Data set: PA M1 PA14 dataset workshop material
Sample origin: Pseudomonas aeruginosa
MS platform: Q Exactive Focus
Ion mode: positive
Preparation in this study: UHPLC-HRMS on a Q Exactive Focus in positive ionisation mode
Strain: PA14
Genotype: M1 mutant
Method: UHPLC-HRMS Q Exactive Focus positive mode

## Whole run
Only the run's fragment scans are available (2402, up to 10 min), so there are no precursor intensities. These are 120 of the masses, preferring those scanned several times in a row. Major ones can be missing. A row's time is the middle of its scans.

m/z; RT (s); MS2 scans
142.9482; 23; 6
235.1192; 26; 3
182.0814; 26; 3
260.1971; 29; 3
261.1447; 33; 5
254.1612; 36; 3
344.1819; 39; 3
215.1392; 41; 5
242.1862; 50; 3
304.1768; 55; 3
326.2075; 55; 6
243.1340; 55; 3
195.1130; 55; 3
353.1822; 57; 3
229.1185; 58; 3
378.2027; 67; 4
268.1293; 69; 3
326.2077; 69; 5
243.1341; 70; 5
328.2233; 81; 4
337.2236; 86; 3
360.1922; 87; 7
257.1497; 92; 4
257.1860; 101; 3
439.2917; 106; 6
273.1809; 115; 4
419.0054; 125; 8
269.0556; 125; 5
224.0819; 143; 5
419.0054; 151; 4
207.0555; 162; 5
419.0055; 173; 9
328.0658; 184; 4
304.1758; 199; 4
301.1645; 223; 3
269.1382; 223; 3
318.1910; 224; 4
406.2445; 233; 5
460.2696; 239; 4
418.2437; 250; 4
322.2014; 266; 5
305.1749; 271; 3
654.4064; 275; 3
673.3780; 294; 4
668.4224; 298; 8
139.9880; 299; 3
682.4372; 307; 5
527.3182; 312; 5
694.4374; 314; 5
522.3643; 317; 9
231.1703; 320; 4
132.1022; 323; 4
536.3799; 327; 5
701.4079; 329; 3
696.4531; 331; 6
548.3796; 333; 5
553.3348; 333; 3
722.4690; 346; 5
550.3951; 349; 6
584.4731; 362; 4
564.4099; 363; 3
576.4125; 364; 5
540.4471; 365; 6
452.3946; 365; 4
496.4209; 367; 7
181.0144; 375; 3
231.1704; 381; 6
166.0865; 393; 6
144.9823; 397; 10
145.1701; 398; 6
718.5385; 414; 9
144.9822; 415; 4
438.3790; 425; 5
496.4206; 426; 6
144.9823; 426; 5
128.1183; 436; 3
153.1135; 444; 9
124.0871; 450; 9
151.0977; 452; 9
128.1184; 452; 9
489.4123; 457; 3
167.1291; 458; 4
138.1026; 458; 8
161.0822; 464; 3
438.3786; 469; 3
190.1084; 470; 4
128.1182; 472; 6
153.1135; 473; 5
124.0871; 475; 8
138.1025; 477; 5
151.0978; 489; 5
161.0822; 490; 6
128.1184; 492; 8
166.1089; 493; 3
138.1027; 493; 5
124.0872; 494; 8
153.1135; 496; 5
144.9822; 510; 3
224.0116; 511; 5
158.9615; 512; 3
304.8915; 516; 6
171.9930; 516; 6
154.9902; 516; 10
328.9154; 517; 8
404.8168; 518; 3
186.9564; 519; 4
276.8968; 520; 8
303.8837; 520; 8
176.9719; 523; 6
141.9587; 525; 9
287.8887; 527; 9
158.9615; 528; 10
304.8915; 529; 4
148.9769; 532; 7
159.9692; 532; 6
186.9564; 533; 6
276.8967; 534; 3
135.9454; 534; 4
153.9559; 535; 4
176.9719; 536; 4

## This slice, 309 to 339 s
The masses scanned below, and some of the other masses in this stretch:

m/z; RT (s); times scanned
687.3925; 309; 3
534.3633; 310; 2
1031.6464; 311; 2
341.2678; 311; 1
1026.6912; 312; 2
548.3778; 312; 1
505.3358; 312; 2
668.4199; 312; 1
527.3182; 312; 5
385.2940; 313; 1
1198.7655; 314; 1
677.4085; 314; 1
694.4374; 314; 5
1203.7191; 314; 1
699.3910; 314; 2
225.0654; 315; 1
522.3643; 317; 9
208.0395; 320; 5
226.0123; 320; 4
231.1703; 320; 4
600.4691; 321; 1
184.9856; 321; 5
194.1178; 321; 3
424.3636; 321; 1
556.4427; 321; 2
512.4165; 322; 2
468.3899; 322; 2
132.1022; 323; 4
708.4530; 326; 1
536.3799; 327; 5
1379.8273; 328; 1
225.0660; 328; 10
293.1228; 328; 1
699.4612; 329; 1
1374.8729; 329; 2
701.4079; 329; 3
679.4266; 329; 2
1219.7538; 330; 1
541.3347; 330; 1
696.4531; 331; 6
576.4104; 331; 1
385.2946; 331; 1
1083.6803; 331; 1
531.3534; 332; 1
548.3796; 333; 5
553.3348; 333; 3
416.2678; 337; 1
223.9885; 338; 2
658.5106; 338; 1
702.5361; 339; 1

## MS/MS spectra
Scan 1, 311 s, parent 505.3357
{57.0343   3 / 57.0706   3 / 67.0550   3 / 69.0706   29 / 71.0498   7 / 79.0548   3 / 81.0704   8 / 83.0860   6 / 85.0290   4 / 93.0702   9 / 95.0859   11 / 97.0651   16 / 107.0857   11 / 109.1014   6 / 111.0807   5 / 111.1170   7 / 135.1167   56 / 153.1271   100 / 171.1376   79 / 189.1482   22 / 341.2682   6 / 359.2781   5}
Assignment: C26H48O9, seen as [M+H]+. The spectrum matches Rha-C10-C10, CCCCCCCC(CC(=O)O)OC(=O)CC(CCCCCCC)OC1OC(C)C(O)C(O)C1O (MSI level 2). No standard was run, so an isomer is possible. Class: Lipids and lipid-like molecules / Fatty Acyls.
Assigned peaks: 341.2682 C20H37O4+; 189.1482 C10H21O3+; 171.1376 C10H19O2+; 153.1271 C10H17O+; 135.1167 C10H15+; 111.1170 C8H15+; 111.0807 C7H11O+; 109.1014 C8H13+; 107.0857 C8H11+; 97.0651 C6H9O+; 95.0859 C7H11+; 93.0702 C7H9+; 85.0290 C4H5O2+; 83.0860 C6H11+; 81.0704 C6H9+; 79.0548 C6H7+

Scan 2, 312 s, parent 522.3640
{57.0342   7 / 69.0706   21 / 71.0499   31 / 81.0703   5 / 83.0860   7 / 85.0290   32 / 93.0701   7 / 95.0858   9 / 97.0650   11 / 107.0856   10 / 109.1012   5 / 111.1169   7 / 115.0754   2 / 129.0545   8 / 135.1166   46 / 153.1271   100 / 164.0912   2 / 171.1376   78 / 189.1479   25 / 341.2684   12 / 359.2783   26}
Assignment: Elutes with scan 1, and together they fit one molecule, C26H48O9, as [M+H]+ there and [M+NH4]+ here. [M+NH4]+ of C26H48O9; probably Rha-C10-C10, CCCCCCCC(CC(=O)O)OC(=O)CC(CCCCCCC)OC1OC(C)C(O)C(O)C1O or a near isomer. (p = 0.75). Likely class: Fatty Acyls.
Assigned peaks: 341.2684 C20H37O4+; 189.1479 C10H21O3+; 171.1376 C10H19O2+; 153.1271 C10H17O+; 135.1166 C10H15+; 129.0545 C6H9O3+; 111.1169 C8H15+; 109.1012 C8H13+; 107.0856 C8H11+; 97.0650 C6H9O+; 95.0858 C7H11+; 93.0701 C7H9+; 85.0290 C4H5O2+; 83.0860 C6H11+; 81.0703 C6H9+; 71.0499 C4H7O+; 69.0706 C5H9+; 57.0342 C3H5O+

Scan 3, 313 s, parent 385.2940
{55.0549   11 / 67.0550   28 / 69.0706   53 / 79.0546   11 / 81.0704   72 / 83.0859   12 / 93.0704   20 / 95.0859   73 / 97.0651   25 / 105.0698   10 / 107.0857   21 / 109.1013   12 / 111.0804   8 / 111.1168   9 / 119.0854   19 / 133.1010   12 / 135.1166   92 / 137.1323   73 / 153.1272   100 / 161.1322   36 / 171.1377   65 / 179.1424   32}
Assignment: Best ion formula, uncertain: C22H41O5+. (p = 0.72).
Assigned peaks: 179.1424 C12H19O+; 171.1377 C10H19O2+; 161.1322 C12H17+; 153.1272 C10H17O+; 137.1323 C10H17+; 135.1166 C10H15+; 133.1010 C10H13+; 119.0854 C9H11+; 111.1168 C8H15+; 111.0804 C7H11O+; 109.1013 C8H13+; 107.0857 C8H11+; 105.0698 C8H9+; 97.0651 C6H9O+; 95.0859 C7H11+; 93.0704 C7H9+; 83.0859 C6H11+; 81.0704 C6H9+; 79.0546 C6H7+; 69.0706 C5H9+; 67.0550 C5H7+; 55.0549 C4H7+

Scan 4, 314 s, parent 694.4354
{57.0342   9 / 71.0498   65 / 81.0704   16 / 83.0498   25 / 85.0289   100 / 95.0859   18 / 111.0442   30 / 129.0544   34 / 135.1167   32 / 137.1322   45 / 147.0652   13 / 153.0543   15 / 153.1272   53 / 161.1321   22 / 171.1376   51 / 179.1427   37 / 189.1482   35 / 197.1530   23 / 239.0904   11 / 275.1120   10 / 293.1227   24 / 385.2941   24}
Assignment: [M+NH4]+ of C34H60O13; a weak lead is CCCCCCC=CCC(CC(=O)O)OC(=O)CC(CCCCCCC)OC1OC(C)C(O)C(O)C1OC1OC(C)C(O)C(O)C1O or something close to it. (p = 0.52). Likely class: Fatty Acyls.
Chance of each structure for C34H60O13 [M+NH4]+: 0.17 CCCCCCC=CCC(CC(=O)O)OC(=O)CC(CCCCCCC)OC1OC(C)C(O)C(O)C1OC1OC(C)C(O)C(O)C1O; 0.03 CCCCCC=CCCC(CC(=O)OC(CCCCCCC)CC(=O)O)OC1OC(C)C(O)C(O)C1OC1OC(C)C(O)C(O)C1O; 0.80 none of these
Assigned peaks: 293.1227 C12H21O8+; 197.1530 C12H21O2+; 189.1482 C10H21O3+; 179.1427 C12H19O+; 171.1376 C10H19O2+; 161.1321 C12H17+; 153.1272 C10H17O+; 153.0543 C8H9O3+; 147.0652 C6H11O4+; 137.1322 C10H17+; 135.1167 C10H15+; 129.0544 C6H9O3+; 111.0442 C6H7O2+; 95.0859 C7H11+; 85.0289 C4H5O2+; 83.0498 C5H7O+; 81.0704 C6H9+; 71.0498 C4H7O+; 57.0342 C3H5O+

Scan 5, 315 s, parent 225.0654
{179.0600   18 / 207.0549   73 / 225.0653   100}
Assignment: [M+H]+ of C13H8N2O2, probably phenazine-1-carboxylic acid, O=C(O)c1cccc2nc3ccccc3nc12. (p = 0.90). Likely class: Diazanaphthalenes.
Chance of each structure for C13H8N2O2 [M+H]+: 0.90 phenazine-1-carboxylic acid, O=C(O)c1cccc2nc3ccccc3nc12; 0.10 none of these
Assigned peaks: 225.0653 C13H9N2O2+ precursor; 207.0549 C13H7N2O+ (H2O lost); 179.0600 C12H7N2+ (CH2O2 lost)

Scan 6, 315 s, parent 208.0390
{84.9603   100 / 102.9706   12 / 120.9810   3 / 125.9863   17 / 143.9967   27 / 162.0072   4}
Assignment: Probably not a sample metabolite as such: calcium adduct ion, CaC7H10N3O2+. (p = 0.80)

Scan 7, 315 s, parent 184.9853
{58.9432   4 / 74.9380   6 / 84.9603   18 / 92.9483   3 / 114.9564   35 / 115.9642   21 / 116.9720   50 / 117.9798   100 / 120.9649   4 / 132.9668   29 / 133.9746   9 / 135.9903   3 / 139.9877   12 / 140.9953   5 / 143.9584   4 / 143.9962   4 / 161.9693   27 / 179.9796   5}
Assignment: Likely inorganic or metal-containing ion. (p = 0.80)

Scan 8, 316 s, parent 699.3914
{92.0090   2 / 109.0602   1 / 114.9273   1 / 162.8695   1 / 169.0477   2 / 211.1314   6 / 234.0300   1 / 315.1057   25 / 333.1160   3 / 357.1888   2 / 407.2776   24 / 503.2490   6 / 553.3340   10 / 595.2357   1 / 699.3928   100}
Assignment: Appears at about the same time as scan 4, and together they fit one molecule, C34H60O13, as [M+NH4]+ there and [M+Na]+ here. That would make the ion C34H60NaO13+.
Chance of each structure for C34H60O13 [M+Na]+: 0.12 CCCCCCCC=CC(CC(=O)O)OC(=O)CC(CCCCCCC)OC1OC(C)C(O)C(O)C1OC1OC(C)C(O)C(O)C1O (in silico); 0.88 none of these
Assigned peaks: 699.3928 C34H60NaO13+ precursor; 553.3340 C28H50NaO9+; 503.2490 C24H39O11+; 407.2776 C22H40NaO5+; 357.1888 C16H30NaO7+; 333.1160 C12H22NaO9+; 315.1057 C12H20NaO8+; 211.1314 C10H20NaO3+; 169.0477 C6H10NaO4+

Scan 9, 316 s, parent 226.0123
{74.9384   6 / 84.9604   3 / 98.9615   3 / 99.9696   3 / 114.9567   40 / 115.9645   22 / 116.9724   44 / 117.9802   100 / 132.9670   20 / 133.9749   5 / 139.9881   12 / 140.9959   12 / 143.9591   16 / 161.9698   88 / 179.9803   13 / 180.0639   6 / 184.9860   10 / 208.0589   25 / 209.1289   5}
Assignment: Likely inorganic or metal-containing ion. (p = 0.80)

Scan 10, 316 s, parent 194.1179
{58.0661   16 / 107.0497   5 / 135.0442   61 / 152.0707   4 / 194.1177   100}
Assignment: Tentatively (4-carboxyphenyl)methyl-trimethylazanium, C[N+](C)(C)Cc1ccc(C(=O)O)cc1 (C11H16NO2, [M]+). (p = 0.58).
Chance of each structure for C11H16NO2 [M]+: 0.58 (4-carboxyphenyl)methyl-trimethylazanium, C[N+](C)(C)Cc1ccc(C(=O)O)cc1; 0.06 (3-carboxyphenyl)methyl-trimethylazanium, C[N+](C)(C)Cc1cccc(C(=O)O)c1; 0.36 none of these
Assigned peaks: 194.1177 C11H16NO2+ precursor; 152.0707 C8H10NO2+ (C3H6 lost); 135.0442 C8H7O2+ (C3H9N lost); 107.0497 C7H7O+ (C4H9NO lost); 58.0661 C3H8N+

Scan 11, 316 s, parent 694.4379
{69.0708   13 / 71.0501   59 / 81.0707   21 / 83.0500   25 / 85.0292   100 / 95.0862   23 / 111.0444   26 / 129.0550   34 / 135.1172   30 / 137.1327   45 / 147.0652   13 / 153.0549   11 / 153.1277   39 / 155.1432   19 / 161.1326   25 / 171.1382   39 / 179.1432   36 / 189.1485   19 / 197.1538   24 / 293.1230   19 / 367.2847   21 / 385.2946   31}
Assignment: [M+NH4]+ of C34H60O13; a weak lead is CCCCCCC=CCC(CC(=O)O)OC(=O)CC(CCCCCCC)OC1OC(C)C(O)C(O)C1OC1OC(C)C(O)C(O)C1O or something close to it. (p = 0.52). Likely class: Fatty Acyls.
Chance of each structure for C34H60O13 [M+NH4]+: 0.17 CCCCCCC=CCC(CC(=O)O)OC(=O)CC(CCCCCCC)OC1OC(C)C(O)C(O)C1OC1OC(C)C(O)C(O)C1O; 0.03 CCCCCC=CCCC(CC(=O)OC(CCCCCCC)CC(=O)O)OC1OC(C)C(O)C(O)C1OC1OC(C)C(O)C(O)C1O; 0.80 none of these
Assigned peaks: 385.2946 C22H41O5+; 367.2847 C22H39O4+; 293.1230 C12H21O8+; 197.1538 C12H21O2+; 189.1485 C10H21O3+; 179.1432 C12H19O+; 171.1382 C10H19O2+; 161.1326 C12H17+; 155.1432 C10H19O+; 153.1277 C10H17O+; 153.0549 C8H9O3+; 147.0652 C6H11O4+; 137.1327 C10H17+; 135.1172 C10H15+; 129.0550 C6H9O3+; 111.0444 C6H7O2+; 95.0862 C7H11+; 85.0292 C4H5O2+; 83.0500 C5H7O+; 81.0707 C6H9+; 71.0501 C4H7O+; 69.0708 C5H9+

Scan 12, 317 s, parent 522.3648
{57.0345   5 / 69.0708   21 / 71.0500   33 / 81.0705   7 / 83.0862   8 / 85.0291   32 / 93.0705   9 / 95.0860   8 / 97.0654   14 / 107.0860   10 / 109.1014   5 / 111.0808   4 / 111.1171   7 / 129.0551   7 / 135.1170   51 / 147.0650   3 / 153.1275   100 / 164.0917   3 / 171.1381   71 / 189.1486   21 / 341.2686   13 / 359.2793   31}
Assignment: Elutes with scan 1, and together they fit one molecule, C26H48O9, as [M+H]+ there and [M+NH4]+ here. [M+NH4]+ of C26H48O9; probably Rha-C10-C10, CCCCCCCC(CC(=O)O)OC(=O)CC(CCCCCCC)OC1OC(C)C(O)C(O)C1O or a near isomer. (p = 0.75). Likely class: Fatty Acyls.
Assigned peaks: 359.2793 C20H39O5+; 341.2686 C20H37O4+; 189.1486 C10H21O3+; 171.1381 C10H19O2+; 153.1275 C10H17O+; 135.1170 C10H15+; 129.0551 C6H9O3+; 111.1171 C8H15+; 109.1014 C8H13+; 107.0860 C8H11+; 97.0654 C6H9O+; 95.0860 C7H11+; 93.0705 C7H9+; 85.0291 C4H5O2+; 83.0862 C6H11+; 81.0705 C6H9+; 71.0500 C4H7O+; 69.0708 C5H9+; 57.0345 C3H5O+

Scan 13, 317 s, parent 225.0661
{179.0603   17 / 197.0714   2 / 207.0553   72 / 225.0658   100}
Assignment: [M+H]+ of C13H8N2O2, probably phenazine-1-carboxylic acid, O=C(O)c1cccc2nc3ccccc3nc12. (p = 0.90). Likely class: Diazanaphthalenes.
Chance of each structure for C13H8N2O2 [M+H]+: 0.90 phenazine-1-carboxylic acid, O=C(O)c1cccc2nc3ccccc3nc12; 0.10 none of these
Assigned peaks: 225.0658 C13H9N2O2+ precursor; 207.0553 C13H7N2O+ (H2O lost); 179.0603 C12H7N2+ (CH2O2 lost)

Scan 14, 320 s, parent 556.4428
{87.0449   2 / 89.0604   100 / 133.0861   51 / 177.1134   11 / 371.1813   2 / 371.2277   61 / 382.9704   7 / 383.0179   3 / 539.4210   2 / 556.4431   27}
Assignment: [M+NH4]+ of C28H58O9; probably Octaethylene glycol monododecyl ether, CCCCCCCCCCCCOCCOCCOCCOCCOCCOCCOCCOCCO or a near isomer. (p = 0.74). Likely class: Organooxygen compounds.
Assigned peaks: 556.4431 C28H62NO9+ precursor; 371.2277 C16H35O9+; 177.1134 C8H17O4+; 133.0861 C6H13O3+; 89.0604 C4H9O2+

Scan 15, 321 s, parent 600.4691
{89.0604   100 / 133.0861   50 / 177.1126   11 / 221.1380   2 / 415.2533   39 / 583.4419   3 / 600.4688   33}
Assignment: [M+NH4]+ of C30H62O10; probably Polidocanol, CCCCCCCCCCCCOCCOCCOCCOCCOCCOCCOCCOCCOCCO or a near isomer. (p = 0.71). Likely class: Organooxygen compounds.
Assigned peaks: 600.4688 C30H66NO10+ precursor; 415.2533 C18H39O10+; 177.1126 C8H17O4+; 133.0861 C6H13O3+; 89.0604 C4H9O2+

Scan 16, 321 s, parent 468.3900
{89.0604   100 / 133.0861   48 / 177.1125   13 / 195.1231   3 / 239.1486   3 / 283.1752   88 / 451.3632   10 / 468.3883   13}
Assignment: Likely formula C24H50O7 ([M+NH4]+, ion C24H54NO7+). (p = 0.84). Likely class: Organooxygen compounds.
Chance of each structure for C24H50O7 [M+NH4]+: 0.27 Hexaethylene glycol monododecyl ether, CCCCCCCCCCCCOCCOCCOCCOCCOCCOCCO; 0.05 CCCCCCCCCCC(C)OCCOCCOCCOCCOCCOCCO (in silico); 0.68 none of these
Assigned peaks: 468.3883 C24H54NO7+ precursor; 451.3632 C24H51O7+ (NH3 lost); 283.1752 C12H27O7+

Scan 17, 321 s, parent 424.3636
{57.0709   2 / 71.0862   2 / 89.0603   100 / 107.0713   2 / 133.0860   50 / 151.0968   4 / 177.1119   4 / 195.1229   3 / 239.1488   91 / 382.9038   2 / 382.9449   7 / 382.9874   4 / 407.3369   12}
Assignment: [M+NH4]+ of C22H46O6; probably Laureth-5, CCCCCCCCCCCCOCCOCCOCCOCCOCCO or a near isomer. (p = 0.77). Likely class: Organooxygen compounds.
Chance of each structure for C22H46O6 [M+NH4]+: 0.41 Laureth-5, CCCCCCCCCCCCOCCOCCOCCOCCOCCO; 0.17 CCCCCCCCCCC(C)OCCOCCOCCOCCOCCO; 0.09 CCCCCCCCCC(CC)OCCOCCOCCOCCOCCO; 0.04 CCCCCCCC(CCCC)OCCOCCOCCOCCOCCO; 0.29 none of these
Assigned peaks: 407.3369 C22H47O6+ (NH3 lost); 239.1488 C10H23O6+

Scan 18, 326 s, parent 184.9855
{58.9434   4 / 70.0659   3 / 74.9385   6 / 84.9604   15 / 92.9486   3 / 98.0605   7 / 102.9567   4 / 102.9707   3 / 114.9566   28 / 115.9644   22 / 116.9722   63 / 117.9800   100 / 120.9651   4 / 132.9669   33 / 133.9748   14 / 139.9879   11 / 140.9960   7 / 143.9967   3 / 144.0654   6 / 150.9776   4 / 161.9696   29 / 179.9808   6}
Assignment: Likely inorganic or metal-containing ion. (p = 0.80)

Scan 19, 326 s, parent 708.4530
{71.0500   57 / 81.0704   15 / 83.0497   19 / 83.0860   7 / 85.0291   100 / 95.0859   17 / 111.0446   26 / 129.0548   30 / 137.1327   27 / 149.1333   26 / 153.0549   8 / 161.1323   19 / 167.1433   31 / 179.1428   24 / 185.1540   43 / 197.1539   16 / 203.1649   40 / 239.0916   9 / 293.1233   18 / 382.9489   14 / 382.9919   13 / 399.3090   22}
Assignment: Fragments with one fitting formula: 167.1433 C11H19O+, 161.1323 C12H17+, 153.0549 C8H9O3+, 149.1333 C11H17+, 137.1327 C10H17+, 129.0548 C6H9O3+, 111.0446 C6H7O2+, 95.0859 C7H11+, 83.0860 C6H11+, 83.0497 C5H7O+, 81.0704 C6H9+.

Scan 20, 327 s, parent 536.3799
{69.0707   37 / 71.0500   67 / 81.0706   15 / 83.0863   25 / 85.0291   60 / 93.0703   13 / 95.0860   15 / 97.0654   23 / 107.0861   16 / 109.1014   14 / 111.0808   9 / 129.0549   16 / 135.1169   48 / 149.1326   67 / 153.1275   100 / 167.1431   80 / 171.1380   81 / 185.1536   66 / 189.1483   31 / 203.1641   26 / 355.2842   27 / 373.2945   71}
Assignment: Likely formula C27H50O9 ([M+NH4]+, ion C27H54NO9+). (p = 1.00). Likely class: Fatty Acyls.
Chance of each structure for C27H50O9 [M+NH4]+: 0.07 CCCCCCCCC(CC(=O)OC(CCCCCCC)CC(=O)O)OC1OC(C)C(O)C(O)C1O; 0.03 CCCCCCCCC(CC(=O)O)OC(=O)CC(CCCCCCC)OC1OC(C)C(O)C(O)C1O (in silico); 0.90 none of these
Assigned peaks: 373.2945 C21H41O5+; 355.2842 C21H39O4+; 203.1641 C11H23O3+; 189.1483 C10H21O3+; 185.1536 C11H21O2+; 171.1380 C10H19O2+; 167.1431 C11H19O+; 153.1275 C10H17O+; 149.1326 C11H17+; 135.1169 C10H15+; 129.0549 C6H9O3+; 111.0808 C7H11O+; 109.1014 C8H13+; 107.0861 C8H11+; 97.0654 C6H9O+; 95.0860 C7H11+; 93.0703 C7H9+; 85.0291 C4H5O2+; 83.0863 C6H11+; 81.0706 C6H9+; 71.0500 C4H7O+; 69.0707 C5H9+

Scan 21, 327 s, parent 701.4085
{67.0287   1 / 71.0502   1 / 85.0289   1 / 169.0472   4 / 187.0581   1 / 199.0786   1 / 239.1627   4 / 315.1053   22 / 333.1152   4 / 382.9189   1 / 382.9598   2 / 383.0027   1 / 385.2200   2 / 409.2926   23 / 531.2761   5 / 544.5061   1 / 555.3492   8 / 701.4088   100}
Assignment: [M+Na]+ of C34H62O13; a weak lead is CCCCCCCCCC(CC(=O)O)OC(=O)CC(CCCCCCC)OC1OC(C)C(O)C(O)C1OC1OC(C)C(O)C(O)C1O or something close to it. (p = 0.52). Likely class: Fatty Acyls.
Chance of each structure for C34H62O13 [M+Na]+: 0.38 CCCCCCCCCC(CC(=O)O)OC(=O)CC(CCCCCCC)OC1OC(C)C(O)C(O)C1OC1OC(C)C(O)C(O)C1O; 0.62 none of these
Assigned peaks: 701.4088 C34H62NaO13+ precursor; 409.2926 C22H42NaO5+; 385.2200 C18H34NaO7+; 333.1152 C12H22NaO9+; 315.1053 C12H20NaO8+; 239.1627 C12H24NaO3+; 169.0472 C6H10NaO4+

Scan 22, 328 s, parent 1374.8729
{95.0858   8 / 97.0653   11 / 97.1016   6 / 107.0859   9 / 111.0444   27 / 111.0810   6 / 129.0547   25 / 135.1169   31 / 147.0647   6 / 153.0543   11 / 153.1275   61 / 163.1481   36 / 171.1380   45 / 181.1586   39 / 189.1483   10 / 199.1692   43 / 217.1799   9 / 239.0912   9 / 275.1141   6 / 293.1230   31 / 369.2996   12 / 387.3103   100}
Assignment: [2M+NH4]+ of C34H62O13; a weak lead is CCCCCCCCCC(CC(=O)OC(CCCCCCC)CC(=O)O)OC1OC(C)C(O)C(O)C1OC1OC(C)C(O)C(O)C1O or something close to it. (p = 0.52). Likely class: Fatty Acyls. This ion alone may not settle the call.
Assigned peaks: 387.3103 C22H43O5+; 369.2996 C22H41O4+; 293.1230 C12H21O8+; 239.0912 C12H15O5+; 217.1799 C12H25O3+; 199.1692 C12H23O2+; 189.1483 C10H21O3+; 181.1586 C12H21O+; 171.1380 C10H19O2+; 163.1481 C12H19+; 153.1275 C10H17O+; 153.0543 C8H9O3+; 147.0647 C6H11O4+; 135.1169 C10H15+; 129.0547 C6H9O3+; 111.0810 C7H11O+; 111.0444 C6H7O2+; 107.0859 C8H11+; 97.1016 C7H13+; 97.0653 C6H9O+; 95.0858 C7H11+

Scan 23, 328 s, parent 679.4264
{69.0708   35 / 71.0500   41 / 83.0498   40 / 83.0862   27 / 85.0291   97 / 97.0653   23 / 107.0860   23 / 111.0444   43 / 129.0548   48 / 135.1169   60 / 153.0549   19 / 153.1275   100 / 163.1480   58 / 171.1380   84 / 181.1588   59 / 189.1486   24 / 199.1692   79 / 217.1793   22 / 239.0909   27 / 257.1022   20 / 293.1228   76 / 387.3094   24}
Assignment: Comes out with scan 21, and together they fit one molecule, C34H62O13, as [M+Na]+ there and [M+H]+ here. Without that clue: [M+H]+ of C34H62O13; a weak lead is CCCCCCCCCC(CC(=O)OC(CCCCCCC)CC(=O)O)OC1OC(C)C(O)C(O)C1OC1OC(C)C(O)C(O)C1O or something close to it. (p = 0.52). Likely class: Fatty Acyls.
Chance of each structure for C34H62O13 [M+H]+: 0.17 CCCCCCCCCC(CC(=O)OC(CCCCCCC)CC(=O)O)OC1OC(C)C(O)C(O)C1OC1OC(C)C(O)C(O)C1O; 0.14 CCCCCCCCCC(CC(=O)O)OC(=O)CC(CCCCCCC)OC1OC(C)C(O)C(O)C1OC1OC(C)C(O)C(O)C1O; 0.69 none of these
Assigned peaks: 293.1228 C12H21O8+; 257.1022 C12H17O6+; 239.0909 C12H15O5+; 217.1793 C12H25O3+; 199.1692 C12H23O2+; 189.1486 C10H21O3+; 181.1588 C12H21O+; 171.1380 C10H19O2+; 163.1480 C12H19+; 153.1275 C10H17O+; 153.0549 C8H9O3+; 135.1169 C10H15+; 129.0548 C6H9O3+; 111.0444 C6H7O2+; 107.0860 C8H11+; 97.0653 C6H9O+; 85.0291 C4H5O2+; 83.0862 C6H11+; 83.0498 C5H7O+; 71.0500 C4H7O+; 69.0708 C5H9+

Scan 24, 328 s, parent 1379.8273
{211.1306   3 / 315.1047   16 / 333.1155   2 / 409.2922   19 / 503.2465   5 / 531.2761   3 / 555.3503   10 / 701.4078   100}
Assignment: Appears at about the same time as scan 21, and the two masses fit one molecule, C34H62O13, as [M+Na]+ there and [2M+Na]+ here. So this ion is probably C68H124NaO26+.

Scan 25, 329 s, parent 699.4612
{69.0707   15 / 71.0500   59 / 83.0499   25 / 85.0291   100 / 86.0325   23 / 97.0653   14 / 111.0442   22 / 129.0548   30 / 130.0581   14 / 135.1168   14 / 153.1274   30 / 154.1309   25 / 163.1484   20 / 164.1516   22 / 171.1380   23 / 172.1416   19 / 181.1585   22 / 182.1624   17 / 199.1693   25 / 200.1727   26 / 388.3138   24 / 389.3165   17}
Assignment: Fragments with one fitting formula: 171.1380 C10H19O2+, 163.1484 C12H19+, 153.1274 C10H17O+, 135.1168 C10H15+, 129.0548 C6H9O3+, 111.0442 C6H7O2+, 97.0653 C6H9O+, 85.0291 C4H5O2+.

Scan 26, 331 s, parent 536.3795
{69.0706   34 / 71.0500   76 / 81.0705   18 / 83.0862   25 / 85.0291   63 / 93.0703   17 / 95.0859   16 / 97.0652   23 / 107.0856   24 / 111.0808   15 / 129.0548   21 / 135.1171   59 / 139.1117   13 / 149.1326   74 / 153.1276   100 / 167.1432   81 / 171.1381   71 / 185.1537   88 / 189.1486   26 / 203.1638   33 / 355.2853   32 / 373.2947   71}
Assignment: Likely formula C27H50O9 ([M+NH4]+, ion C27H54NO9+). (p = 1.00). Likely class: Fatty Acyls.
Chance of each structure for C27H50O9 [M+NH4]+: 0.07 CCCCCCCCC(CC(=O)OC(CCCCCCC)CC(=O)O)OC1OC(C)C(O)C(O)C1O; 0.03 CCCCCCCCC(CC(=O)O)OC(=O)CC(CCCCCCC)OC1OC(C)C(O)C(O)C1O (in silico); 0.90 none of these
Assigned peaks: 373.2947 C21H41O5+; 355.2853 C21H39O4+; 203.1638 C11H23O3+; 189.1486 C10H21O3+; 185.1537 C11H21O2+; 171.1381 C10H19O2+; 167.1432 C11H19O+; 153.1276 C10H17O+; 149.1326 C11H17+; 139.1117 C9H15O+; 135.1171 C10H15+; 129.0548 C6H9O3+; 111.0808 C7H11O+; 107.0856 C8H11+; 97.0652 C6H9O+; 95.0859 C7H11+; 93.0703 C7H9+; 85.0291 C4H5O2+; 83.0862 C6H11+; 81.0705 C6H9+; 71.0500 C4H7O+; 69.0706 C5H9+

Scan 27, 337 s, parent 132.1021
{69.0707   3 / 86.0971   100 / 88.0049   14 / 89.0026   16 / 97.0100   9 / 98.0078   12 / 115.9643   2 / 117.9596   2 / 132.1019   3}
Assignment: Likely formula C6H13NO2 ([M+H]+, ion C6H14NO2+). (p = 1.00). Likely class: Carboxylic acids and derivatives.
Chance of each structure for C6H13NO2 [M+H]+: 0.13 Leucine, CC(C)CC(N)C(=O)O; 0.06 Isoleucine, CCC(C)C(N)C(=O)O; 0.04 Norleucine, CCCCC(N)C(=O)O; 0.77 none of these
Assigned peaks: 132.1019 C6H14NO2+ precursor; 86.0971 C5H12N+ (CH2O2 lost)

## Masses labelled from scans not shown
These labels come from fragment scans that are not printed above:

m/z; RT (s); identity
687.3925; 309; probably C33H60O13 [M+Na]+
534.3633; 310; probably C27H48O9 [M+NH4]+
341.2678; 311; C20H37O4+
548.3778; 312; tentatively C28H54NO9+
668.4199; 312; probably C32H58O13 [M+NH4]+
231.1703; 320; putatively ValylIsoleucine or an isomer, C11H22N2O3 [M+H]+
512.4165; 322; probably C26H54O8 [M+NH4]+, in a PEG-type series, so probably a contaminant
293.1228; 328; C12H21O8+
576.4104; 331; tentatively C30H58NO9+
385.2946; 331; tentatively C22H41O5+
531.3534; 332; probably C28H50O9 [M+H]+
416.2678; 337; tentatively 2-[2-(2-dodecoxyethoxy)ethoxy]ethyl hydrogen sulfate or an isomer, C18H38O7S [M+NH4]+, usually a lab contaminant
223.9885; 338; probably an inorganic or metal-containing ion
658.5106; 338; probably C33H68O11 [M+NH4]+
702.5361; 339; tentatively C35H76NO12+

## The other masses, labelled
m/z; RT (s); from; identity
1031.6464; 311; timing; probably [2M+Na]+ of the molecule that gives 505.3358 (putatively Rha-C10-C10 or an isomer)
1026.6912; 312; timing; probably [2M+NH4]+ of the molecule that gives 505.3358 (putatively Rha-C10-C10 or an isomer)
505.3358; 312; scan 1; putatively Rha-C10-C10 or an isomer, C26H48O9 [M+H]+
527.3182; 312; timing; probably [M+Na]+ of the molecule that gives 505.3358 (putatively Rha-C10-C10 or an isomer)
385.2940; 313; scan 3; tentatively C22H41O5+
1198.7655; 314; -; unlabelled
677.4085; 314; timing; probably [M+H]+ of the molecule that gives 694.4374 (C34H60O13)
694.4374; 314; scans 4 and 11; tentatively CCCCCCC=CCC(CC(=O)O)OC(=O)CC(CCCCCCC)OC1OC(C)C(O)C(O)C1OC1OC(C)C(O)C(O)C1O or an isomer, C34H60O13 [M+NH4]+
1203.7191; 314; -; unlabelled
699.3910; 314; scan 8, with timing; probably [M+Na]+ of the molecule that gives 694.4374 (C34H60O13)
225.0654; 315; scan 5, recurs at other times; likely phenazine-1-carboxylic acid, C13H8N2O2 [M+H]+ (perhaps background, or a peak's tail)
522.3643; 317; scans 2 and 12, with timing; probably [M+NH4]+ of the molecule that gives 505.3358 (putatively Rha-C10-C10 or an isomer)
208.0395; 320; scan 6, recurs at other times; probably a calcium adduct ion (perhaps background, or a peak's tail)
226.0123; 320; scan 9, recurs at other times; probably an inorganic or metal-containing ion (perhaps background, or a peak's tail)
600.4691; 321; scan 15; likely Polidocanol or an isomer, C30H62O10 [M+NH4]+, usually a lab contaminant
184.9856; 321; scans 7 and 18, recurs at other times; probably an inorganic or metal-containing ion (perhaps background, or a peak's tail)
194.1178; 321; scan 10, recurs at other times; tentatively (4-carboxyphenyl)methyl-trimethylazanium, C11H16NO2 [M]+, usually a lab contaminant (perhaps background, or a peak's tail)
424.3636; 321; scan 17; likely Laureth-5 or an isomer, C22H46O6 [M+NH4]+, usually a lab contaminant
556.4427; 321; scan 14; likely Octaethylene glycol monododecyl ether or an isomer, C28H58O9 [M+NH4]+, usually a lab contaminant
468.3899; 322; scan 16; probably C24H50O7 [M+NH4]+, in a PEG-type series, so probably a contaminant
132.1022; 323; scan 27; probably C6H13NO2 [M+H]+
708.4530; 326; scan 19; unlabelled
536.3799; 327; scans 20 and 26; probably C27H50O9 [M+NH4]+
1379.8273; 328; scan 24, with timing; probably [2M+Na]+ of the molecule that gives 679.4266 (C34H62O13)
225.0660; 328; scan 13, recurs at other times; likely phenazine-1-carboxylic acid, C13H8N2O2 [M+H]+ (perhaps background, or a peak's tail)
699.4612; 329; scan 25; unlabelled
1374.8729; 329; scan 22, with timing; probably [2M+NH4]+ of the molecule that gives 679.4266 (C34H62O13)
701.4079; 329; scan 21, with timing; tentatively CCCCCCCCCC(CC(=O)O)OC(=O)CC(CCCCCCC)OC1OC(C)C(O)C(O)C1OC1OC(C)C(O)C(O)C1O or an isomer, C34H62O13 [M+Na]+, though it may just be [M+Na]+ of the molecule that gives 679.4266 (C34H62O13)
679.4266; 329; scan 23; tentatively CCCCCCCCCC(CC(=O)OC(CCCCCCC)CC(=O)O)OC1OC(C)C(O)C(O)C1OC1OC(C)C(O)C(O)C1O or an isomer, C34H62O13 [M+H]+
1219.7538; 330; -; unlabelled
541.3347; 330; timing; probably [M+Na]+ of the molecule that gives 536.3799 (C27H50O9)
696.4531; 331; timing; probably [M+NH4]+ of the molecule that gives 679.4266 (C34H62O13)
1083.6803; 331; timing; probably [2M+Na]+ of the molecule that gives 531.3534 (C28H50O9)
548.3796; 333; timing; probably [M+NH4]+ of the molecule that gives 531.3534 (C28H50O9)
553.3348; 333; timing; probably [M+Na]+ of the molecule that gives 531.3534 (C28H50O9)

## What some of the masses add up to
- At 312 s, 5 masses probably come from one molecule, putatively Rha-C10-C10 or an isomer (C26H48O9): 505.3358 [M+H]+, 527.3182 [M+Na]+, 522.3643 [M+NH4]+, 1031.6464 [2M+Na]+ and 1026.6912 [2M+NH4]+.
- At 314 s, 3 masses probably come from one molecule, tentatively CCCCCCC=CCC(CC(=O)O)OC(=O)CC(CCCCCCC)OC1OC(C)C(O)C(O)C1OC1OC(C)C(O)C(O)C1O or an isomer (C34H60O13): 694.4374 [M+NH4]+, 677.4085 [M+H]+ and 699.3910 [M+Na]+.
- At 327 s, 2 masses probably come from one molecule, C27H50O9: 536.3799 [M+NH4]+ and 541.3347 [M+Na]+.
- At 329 s, 4 masses probably come from one molecule, tentatively CCCCCCCCCC(CC(=O)OC(CCCCCCC)CC(=O)O)OC1OC(C)C(O)C(O)C1OC1OC(C)C(O)C(O)C1O or an isomer (C34H62O13): 679.4266 [M+H]+, 696.4531 [M+NH4]+, 1379.8273 [2M+Na]+ and 1374.8729 [2M+NH4]+.
- At 332 s, 4 masses probably come from one molecule, C28H50O9: 531.3534 [M+H]+, 553.3348 [M+Na]+, 548.3796 [M+NH4]+ and 1083.6803 [2M+Na]+.